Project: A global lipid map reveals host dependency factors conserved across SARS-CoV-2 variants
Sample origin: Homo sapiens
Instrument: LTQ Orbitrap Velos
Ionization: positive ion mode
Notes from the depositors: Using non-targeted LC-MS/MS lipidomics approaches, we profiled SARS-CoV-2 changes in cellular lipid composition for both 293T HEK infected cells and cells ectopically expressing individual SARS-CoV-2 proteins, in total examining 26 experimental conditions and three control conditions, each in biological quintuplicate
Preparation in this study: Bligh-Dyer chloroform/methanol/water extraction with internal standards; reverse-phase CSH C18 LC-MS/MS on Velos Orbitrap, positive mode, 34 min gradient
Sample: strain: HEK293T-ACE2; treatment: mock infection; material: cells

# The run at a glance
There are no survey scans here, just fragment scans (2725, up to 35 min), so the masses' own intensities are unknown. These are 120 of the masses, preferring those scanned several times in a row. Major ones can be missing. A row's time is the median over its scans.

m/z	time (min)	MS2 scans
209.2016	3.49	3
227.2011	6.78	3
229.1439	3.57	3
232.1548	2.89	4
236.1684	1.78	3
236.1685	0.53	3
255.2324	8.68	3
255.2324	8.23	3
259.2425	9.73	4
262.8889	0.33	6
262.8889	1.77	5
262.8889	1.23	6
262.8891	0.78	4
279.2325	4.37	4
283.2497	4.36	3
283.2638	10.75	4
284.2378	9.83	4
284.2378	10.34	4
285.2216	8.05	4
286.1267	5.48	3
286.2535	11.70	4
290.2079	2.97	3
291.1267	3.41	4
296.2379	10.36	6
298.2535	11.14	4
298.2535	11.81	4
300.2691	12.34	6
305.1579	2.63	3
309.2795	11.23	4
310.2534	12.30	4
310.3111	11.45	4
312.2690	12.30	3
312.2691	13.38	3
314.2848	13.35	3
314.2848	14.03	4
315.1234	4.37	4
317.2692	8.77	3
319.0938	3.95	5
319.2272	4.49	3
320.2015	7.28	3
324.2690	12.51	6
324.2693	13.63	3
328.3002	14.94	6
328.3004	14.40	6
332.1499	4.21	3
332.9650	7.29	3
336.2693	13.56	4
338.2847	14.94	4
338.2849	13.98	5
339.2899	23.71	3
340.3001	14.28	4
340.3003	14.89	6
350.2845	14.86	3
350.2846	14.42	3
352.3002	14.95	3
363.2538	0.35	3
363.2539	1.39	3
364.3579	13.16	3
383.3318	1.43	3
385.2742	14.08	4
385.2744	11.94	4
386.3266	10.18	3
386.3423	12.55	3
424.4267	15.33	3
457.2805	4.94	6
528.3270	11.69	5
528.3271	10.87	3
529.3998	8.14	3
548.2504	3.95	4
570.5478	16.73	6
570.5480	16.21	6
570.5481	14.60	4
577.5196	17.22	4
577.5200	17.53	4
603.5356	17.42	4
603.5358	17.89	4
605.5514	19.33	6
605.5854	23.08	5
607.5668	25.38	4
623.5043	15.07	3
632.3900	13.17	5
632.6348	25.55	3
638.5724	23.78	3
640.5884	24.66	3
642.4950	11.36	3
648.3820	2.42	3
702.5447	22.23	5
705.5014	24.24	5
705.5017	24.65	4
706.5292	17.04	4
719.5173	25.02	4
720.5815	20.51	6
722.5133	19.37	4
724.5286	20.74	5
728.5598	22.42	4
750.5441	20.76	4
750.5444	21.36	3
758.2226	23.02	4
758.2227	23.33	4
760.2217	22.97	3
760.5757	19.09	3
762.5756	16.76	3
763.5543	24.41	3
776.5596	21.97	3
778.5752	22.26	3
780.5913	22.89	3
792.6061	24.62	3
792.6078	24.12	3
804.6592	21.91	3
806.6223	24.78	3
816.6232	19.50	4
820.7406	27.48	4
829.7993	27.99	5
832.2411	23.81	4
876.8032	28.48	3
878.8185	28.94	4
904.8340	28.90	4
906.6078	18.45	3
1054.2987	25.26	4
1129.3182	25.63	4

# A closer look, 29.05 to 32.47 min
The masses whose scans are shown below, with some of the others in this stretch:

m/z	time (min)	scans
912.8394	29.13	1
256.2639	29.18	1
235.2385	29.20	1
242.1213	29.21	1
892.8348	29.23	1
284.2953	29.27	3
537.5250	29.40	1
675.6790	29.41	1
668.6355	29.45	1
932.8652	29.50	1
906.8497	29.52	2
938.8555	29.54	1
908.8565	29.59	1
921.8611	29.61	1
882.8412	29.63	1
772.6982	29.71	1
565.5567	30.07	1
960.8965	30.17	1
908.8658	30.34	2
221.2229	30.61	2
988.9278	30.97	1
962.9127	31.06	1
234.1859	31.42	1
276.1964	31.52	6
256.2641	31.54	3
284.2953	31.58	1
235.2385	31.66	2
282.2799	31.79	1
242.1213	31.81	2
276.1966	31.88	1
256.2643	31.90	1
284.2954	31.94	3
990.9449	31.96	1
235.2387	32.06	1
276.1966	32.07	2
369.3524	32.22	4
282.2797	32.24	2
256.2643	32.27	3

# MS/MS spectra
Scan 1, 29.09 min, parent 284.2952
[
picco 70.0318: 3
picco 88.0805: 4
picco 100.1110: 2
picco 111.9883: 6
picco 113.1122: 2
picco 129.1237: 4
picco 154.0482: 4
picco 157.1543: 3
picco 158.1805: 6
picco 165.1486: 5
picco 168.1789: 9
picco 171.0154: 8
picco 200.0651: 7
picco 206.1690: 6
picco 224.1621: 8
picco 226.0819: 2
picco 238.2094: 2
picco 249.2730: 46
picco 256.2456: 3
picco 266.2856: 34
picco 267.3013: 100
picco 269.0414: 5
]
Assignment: Ion formula probably C18H38NO+. Much of the strong signal is not assigned to this ion.

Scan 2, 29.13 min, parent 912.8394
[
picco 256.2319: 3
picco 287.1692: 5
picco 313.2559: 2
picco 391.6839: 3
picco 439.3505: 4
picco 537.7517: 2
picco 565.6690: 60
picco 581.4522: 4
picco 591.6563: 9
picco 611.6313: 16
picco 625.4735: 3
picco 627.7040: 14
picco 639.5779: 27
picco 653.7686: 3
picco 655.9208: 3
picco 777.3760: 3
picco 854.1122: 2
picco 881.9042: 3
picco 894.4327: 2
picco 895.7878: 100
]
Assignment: Ion formula probably C59H110NO5+.

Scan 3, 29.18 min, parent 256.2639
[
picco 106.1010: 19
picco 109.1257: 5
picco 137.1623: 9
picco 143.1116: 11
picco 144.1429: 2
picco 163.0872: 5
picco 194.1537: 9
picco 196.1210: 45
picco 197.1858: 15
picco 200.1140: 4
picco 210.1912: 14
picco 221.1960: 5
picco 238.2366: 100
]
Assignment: Ion formula probably C16H34NO+. This scan alone may not settle the call. Much of the strong signal is not assigned to this ion.

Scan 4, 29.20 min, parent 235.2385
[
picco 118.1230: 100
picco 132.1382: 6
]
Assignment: Ion formula probably C12H31N2O2+. (p = 0.60).
Peak assignments:
  m/z 132.1382 C7H18NO+
  m/z 118.1230 C6H16NO+

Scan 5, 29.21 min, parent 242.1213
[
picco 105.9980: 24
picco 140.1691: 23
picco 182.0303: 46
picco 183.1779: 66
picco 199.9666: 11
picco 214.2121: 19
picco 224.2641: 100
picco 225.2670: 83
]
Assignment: Ion formula probably C12H20NO2S+. This scan alone may not settle the call. Much of the strong signal is not assigned to this ion.

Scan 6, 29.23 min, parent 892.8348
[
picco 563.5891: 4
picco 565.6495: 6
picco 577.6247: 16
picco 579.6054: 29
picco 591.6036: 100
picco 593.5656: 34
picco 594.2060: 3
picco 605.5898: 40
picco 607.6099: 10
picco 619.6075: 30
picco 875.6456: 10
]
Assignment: Ion formula probably C56H110NO6+.

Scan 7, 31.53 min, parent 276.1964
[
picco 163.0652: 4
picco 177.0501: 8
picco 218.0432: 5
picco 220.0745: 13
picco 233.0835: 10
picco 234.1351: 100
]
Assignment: Composition C17H26NO2+; not identified further. This scan alone may not settle the call. Much of the strong signal is not assigned to this ion.

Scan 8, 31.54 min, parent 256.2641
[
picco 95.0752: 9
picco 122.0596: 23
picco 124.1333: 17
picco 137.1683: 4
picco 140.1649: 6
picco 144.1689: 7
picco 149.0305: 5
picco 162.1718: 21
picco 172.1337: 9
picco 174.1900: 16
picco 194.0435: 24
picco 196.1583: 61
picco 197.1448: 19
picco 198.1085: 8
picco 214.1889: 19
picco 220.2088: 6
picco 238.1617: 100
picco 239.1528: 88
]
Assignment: Ion formula probably C16H34NO+. This scan alone may not settle the call. Much of the strong signal is not assigned to this ion.

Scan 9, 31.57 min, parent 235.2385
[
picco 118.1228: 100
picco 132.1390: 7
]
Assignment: Ion formula probably C12H31N2O2+. (p = 0.71).
Peak assignments:
  m/z 132.1390 C7H18NO+
  m/z 118.1228 C6H16NO+

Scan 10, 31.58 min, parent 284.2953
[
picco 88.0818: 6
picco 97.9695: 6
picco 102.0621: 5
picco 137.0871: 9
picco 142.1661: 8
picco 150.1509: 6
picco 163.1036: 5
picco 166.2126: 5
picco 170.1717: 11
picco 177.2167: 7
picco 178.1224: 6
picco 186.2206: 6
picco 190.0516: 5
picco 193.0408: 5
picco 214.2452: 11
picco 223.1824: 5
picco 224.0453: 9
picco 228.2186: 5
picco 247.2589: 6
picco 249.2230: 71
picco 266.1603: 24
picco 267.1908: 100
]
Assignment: Ion formula probably C18H38NO+. Much of the strong signal is not assigned to this ion.

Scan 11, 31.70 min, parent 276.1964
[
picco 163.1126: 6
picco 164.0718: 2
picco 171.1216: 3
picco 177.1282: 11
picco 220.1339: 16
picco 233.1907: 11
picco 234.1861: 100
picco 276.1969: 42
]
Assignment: Composition C17H26NO2+; not identified further. (p = 0.99).
Peak assignments:
  m/z 276.1969 C17H26NO2+ precursor
  m/z 234.1861 C15H24NO+ (loss of C2H2O)
  m/z 233.1907 C16H25O+ (loss of HNCO)
  m/z 220.1339 C13H18NO2+ (loss of C4H8)
  m/z 177.1282 C12H17O+ (loss of C5H9NO)
  m/z 163.1126 C11H15O+

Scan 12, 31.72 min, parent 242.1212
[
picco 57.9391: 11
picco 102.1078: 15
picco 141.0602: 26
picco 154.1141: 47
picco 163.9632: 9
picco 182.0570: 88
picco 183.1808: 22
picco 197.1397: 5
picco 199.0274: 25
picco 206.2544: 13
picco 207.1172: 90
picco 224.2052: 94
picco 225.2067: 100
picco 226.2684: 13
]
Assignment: Ion formula probably C12H20NO2S+. This scan alone may not settle the call. Much of the strong signal is not assigned to this ion.

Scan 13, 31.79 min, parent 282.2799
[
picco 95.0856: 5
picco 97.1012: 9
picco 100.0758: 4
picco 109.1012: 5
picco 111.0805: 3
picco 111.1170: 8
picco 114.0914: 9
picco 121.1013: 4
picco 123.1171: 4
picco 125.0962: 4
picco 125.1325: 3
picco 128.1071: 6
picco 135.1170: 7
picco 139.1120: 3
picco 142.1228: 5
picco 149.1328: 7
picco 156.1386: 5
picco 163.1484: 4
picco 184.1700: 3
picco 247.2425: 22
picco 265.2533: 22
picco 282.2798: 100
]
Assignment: [M+H]+ of FA 18:1 amide, C18H35NO; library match, given at the level the spectrum supports.
Peak assignments:
  m/z 282.2798 C18H36NO+ precursor
  m/z 265.2533 C18H33O+ (loss of NH3)
  m/z 247.2425 C18H31+ (loss of H2O + NH3)
  m/z 184.1700 C11H22NO+ (loss of C7H14)
  m/z 156.1386 C9H18NO+
  m/z 149.1328 C11H17+
  m/z 142.1228 C8H16NO+
  m/z 139.1120 C9H15O+
  m/z 135.1170 C10H15+
  m/z 128.1071 C7H14NO+
  m/z 125.1325 C9H17+
  m/z 125.0962 C8H13O+
  m/z 123.1171 C9H15+
  m/z 121.1013 C9H13+
  m/z 114.0914 C6H12NO+
  m/z 111.1170 C8H15+
  m/z 111.0805 C7H11O+
  m/z 109.1012 C8H13+
  m/z 100.0758 C5H10NO+
  m/z 97.1012 C7H13+
  m/z 95.0856 C7H11+

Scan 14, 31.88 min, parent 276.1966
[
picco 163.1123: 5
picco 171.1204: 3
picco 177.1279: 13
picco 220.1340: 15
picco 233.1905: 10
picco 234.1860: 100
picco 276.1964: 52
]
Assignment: Composition C17H26NO2+; not identified further. (p = 0.99).
Peak assignments:
  m/z 276.1964 C17H26NO2+ precursor
  m/z 234.1860 C15H24NO+ (loss of C2H2O)
  m/z 233.1905 C16H25O+ (loss of HNCO)
  m/z 220.1340 C13H18NO2+ (loss of C4H8)
  m/z 177.1279 C12H17O+ (loss of C5H9NO)
  m/z 163.1123 C11H15O+

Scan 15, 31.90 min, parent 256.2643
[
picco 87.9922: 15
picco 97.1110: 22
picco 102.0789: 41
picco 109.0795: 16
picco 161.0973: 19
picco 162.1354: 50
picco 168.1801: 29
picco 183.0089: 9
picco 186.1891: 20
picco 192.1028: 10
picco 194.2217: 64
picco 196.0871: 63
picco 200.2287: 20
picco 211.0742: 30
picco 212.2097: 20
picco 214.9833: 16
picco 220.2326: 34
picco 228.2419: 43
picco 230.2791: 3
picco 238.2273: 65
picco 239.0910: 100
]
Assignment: Ion formula probably C16H34NO+. This scan alone may not settle the call. Much of the strong signal is not assigned to this ion.

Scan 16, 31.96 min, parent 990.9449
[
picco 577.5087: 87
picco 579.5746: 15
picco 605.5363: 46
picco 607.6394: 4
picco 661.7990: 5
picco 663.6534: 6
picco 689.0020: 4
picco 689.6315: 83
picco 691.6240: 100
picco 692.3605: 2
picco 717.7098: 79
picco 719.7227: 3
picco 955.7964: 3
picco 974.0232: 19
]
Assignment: Ion formula probably C63H124NO6+. (p = 0.76).
Peak assignments:
  m/z 691.6240 C44H83O5+
  m/z 689.6315 C44H83NO4+•
  m/z 607.6394 C41H83O2+
  m/z 579.5746 C38H75O3+
  m/z 577.5087 C36H67NO4+•

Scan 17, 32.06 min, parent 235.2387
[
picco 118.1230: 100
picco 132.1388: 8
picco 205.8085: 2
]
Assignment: Composition C12H31N2O2+; not identified further. This scan alone may not settle the call. (p = 0.91).
Peak assignments:
  m/z 132.1388 C7H18NO+
  m/z 118.1230 C6H16NO+

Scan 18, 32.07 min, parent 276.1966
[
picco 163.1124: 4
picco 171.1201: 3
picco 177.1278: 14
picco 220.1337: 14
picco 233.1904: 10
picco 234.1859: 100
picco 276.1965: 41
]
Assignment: Composition C17H26NO2+; not identified further. (p = 0.99).
Peak assignments:
  m/z 276.1965 C17H26NO2+ precursor
  m/z 234.1859 C15H24NO+ (loss of C2H2O)
  m/z 233.1904 C16H25O+ (loss of HNCO)
  m/z 220.1337 C13H18NO2+ (loss of C4H8)
  m/z 177.1278 C12H17O+ (loss of C5H9NO)

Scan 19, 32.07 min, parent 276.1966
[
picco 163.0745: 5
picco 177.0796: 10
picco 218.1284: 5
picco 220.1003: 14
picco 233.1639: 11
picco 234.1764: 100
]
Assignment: Composition C17H26NO2+; not identified further. This scan alone may not settle the call. Much of the strong signal is not assigned to this ion.

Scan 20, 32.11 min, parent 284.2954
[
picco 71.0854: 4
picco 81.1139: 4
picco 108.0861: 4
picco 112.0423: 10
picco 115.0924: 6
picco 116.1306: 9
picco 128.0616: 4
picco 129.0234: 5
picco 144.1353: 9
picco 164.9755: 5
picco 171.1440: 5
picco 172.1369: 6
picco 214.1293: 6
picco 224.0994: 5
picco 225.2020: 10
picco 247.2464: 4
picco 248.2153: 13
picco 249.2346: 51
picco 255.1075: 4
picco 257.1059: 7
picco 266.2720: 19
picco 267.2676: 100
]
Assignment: Composition C18H38NO+; not identified further.

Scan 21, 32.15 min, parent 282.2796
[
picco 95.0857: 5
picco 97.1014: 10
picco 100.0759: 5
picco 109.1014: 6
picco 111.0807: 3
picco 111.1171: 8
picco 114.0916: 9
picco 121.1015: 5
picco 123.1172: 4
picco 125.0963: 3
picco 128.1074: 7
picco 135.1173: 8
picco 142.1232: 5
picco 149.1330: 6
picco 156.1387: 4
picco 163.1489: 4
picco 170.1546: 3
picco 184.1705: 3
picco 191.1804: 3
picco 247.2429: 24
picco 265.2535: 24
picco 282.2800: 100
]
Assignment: C18H35NO, seen as [M+H]+: FA 18:1 amide.
Peak assignments:
  m/z 282.2800 C18H36NO+ precursor
  m/z 265.2535 C18H33O+ (loss of NH3)
  m/z 247.2429 C18H31+ (loss of H2O + NH3)
  m/z 184.1705 C11H22NO+ (loss of C7H14)
  m/z 170.1546 C10H20NO+
  m/z 156.1387 C9H18NO+
  m/z 149.1330 C11H17+
  m/z 142.1232 C8H16NO+
  m/z 135.1173 C10H15+
  m/z 128.1074 C7H14NO+
  m/z 125.0963 C8H13O+
  m/z 123.1172 C9H15+
  m/z 121.1015 C9H13+
  m/z 114.0916 C6H12NO+
  m/z 111.1171 C8H15+
  m/z 111.0807 C7H11O+
  m/z 109.1014 C8H13+
  m/z 100.0759 C5H10NO+
  m/z 97.1014 C7H13+
  m/z 95.0857 C7H11+

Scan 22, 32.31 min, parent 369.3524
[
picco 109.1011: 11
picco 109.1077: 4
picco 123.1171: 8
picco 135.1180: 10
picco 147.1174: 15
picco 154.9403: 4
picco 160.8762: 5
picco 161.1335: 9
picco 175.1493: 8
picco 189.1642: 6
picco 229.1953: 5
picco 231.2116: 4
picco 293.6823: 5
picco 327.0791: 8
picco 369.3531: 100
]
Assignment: Composition C27H45+; not identified further. (p = 0.91).
Peak assignments:
  m/z 369.3531 C27H45+ precursor
  m/z 231.2116 C17H27+
  m/z 229.1953 C17H25+
  m/z 189.1642 C14H21+
  m/z 175.1493 C13H19+
  m/z 161.1335 C12H17+
  m/z 147.1174 C11H15+
  m/z 135.1180 C10H15+
  m/z 123.1171 C9H15+
  m/z 109.1011 C8H13+

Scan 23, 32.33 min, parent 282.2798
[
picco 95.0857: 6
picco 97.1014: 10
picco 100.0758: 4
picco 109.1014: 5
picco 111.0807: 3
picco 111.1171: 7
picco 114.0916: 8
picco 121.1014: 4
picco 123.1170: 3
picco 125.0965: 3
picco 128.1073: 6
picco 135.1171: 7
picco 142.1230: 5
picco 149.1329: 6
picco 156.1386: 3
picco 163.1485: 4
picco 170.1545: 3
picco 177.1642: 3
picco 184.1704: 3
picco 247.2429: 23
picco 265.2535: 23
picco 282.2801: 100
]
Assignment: [M+H]+ of FA 18:1 amide, C18H35NO; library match, given at the level the spectrum supports.
Peak assignments:
  m/z 282.2801 C18H36NO+ precursor
  m/z 265.2535 C18H33O+ (loss of NH3)
  m/z 247.2429 C18H31+ (loss of H2O + NH3)
  m/z 184.1704 C11H22NO+ (loss of C7H14)
  m/z 170.1545 C10H20NO+
  m/z 156.1386 C9H18NO+
  m/z 149.1329 C11H17+
  m/z 142.1230 C8H16NO+
  m/z 135.1171 C10H15+
  m/z 128.1073 C7H14NO+
  m/z 125.0965 C8H13O+
  m/z 123.1170 C9H15+
  m/z 121.1014 C9H13+
  m/z 114.0916 C6H12NO+
  m/z 111.1171 C8H15+
  m/z 111.0807 C7H11O+
  m/z 109.1014 C8H13+
  m/z 100.0758 C5H10NO+
  m/z 97.1014 C7H13+
  m/z 95.0857 C7H11+

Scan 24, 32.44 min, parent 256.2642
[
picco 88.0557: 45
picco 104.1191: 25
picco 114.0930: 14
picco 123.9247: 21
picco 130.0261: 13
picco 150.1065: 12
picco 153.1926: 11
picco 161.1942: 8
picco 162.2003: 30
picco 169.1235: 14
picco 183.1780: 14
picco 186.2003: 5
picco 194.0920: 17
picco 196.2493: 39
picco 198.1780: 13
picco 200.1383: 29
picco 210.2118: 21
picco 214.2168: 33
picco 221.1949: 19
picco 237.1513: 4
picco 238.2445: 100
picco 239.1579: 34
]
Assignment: Ion formula probably C16H34NO+. This scan alone may not settle the call. Much of the strong signal is not assigned to this ion.

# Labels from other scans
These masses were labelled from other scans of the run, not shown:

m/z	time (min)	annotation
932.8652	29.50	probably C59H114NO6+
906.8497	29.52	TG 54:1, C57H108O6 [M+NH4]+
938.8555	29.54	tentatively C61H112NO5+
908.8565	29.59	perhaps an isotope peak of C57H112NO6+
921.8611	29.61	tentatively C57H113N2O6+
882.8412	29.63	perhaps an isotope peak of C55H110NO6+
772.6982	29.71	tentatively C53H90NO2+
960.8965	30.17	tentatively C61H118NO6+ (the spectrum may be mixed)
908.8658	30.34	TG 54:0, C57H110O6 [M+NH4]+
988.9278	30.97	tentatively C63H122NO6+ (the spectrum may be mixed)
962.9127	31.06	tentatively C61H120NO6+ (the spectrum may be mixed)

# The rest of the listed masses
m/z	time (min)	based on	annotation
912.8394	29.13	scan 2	tentatively C59H110NO5+
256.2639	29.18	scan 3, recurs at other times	tentatively C16H34NO+ (the spectrum may be mixed) (perhaps background, or a peak's tail)
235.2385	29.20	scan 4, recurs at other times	tentatively C12H31N2O2+ (perhaps background, or a peak's tail)
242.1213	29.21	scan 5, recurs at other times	tentatively C12H20NO2S+ (the spectrum may be mixed) (perhaps background, or a peak's tail)
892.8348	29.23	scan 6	tentatively C56H110NO6+
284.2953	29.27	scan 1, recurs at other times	tentatively C18H38NO+ (the spectrum may be mixed) (perhaps background, or a peak's tail)
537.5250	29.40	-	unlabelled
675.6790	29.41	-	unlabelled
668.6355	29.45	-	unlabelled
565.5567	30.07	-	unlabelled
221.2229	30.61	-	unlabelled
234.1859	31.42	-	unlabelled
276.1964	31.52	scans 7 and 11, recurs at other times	probably C17H26NO2+ (the spectrum may be mixed) (perhaps background, or a peak's tail)
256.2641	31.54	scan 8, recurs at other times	tentatively C16H34NO+ (the spectrum may be mixed) (perhaps background, or a peak's tail)
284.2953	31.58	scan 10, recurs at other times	tentatively C18H38NO+ (the spectrum may be mixed) (perhaps background, or a peak's tail)
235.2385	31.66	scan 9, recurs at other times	tentatively C12H31N2O2+ (perhaps background, or a peak's tail)
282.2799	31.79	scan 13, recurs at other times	putatively FA 18:1 amide, C18H35NO [M+H]+, usually a lab contaminant (perhaps background, or a peak's tail)
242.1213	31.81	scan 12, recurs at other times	tentatively C12H20NO2S+ (the spectrum may be mixed) (perhaps background, or a peak's tail)
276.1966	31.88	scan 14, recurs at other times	C17H26NO2+ (perhaps background, or a peak's tail)
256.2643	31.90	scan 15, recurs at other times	tentatively C16H34NO+ (the spectrum may be mixed) (perhaps background, or a peak's tail)
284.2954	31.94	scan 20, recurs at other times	probably C18H38NO+ (perhaps background, or a peak's tail)
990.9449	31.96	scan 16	tentatively C63H124NO6+
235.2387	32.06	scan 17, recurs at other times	probably C12H31N2O2+ (perhaps background, or a peak's tail)
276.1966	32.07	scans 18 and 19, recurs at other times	C17H26NO2+ (perhaps background, or a peak's tail)
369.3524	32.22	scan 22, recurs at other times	C27H45+ (perhaps background, or a peak's tail)
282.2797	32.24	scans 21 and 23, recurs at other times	putatively FA 18:1 amide, C18H35NO [M+H]+, usually a lab contaminant (perhaps background, or a peak's tail)
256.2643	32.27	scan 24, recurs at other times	tentatively C16H34NO+ (the spectrum may be mixed) (perhaps background, or a peak's tail)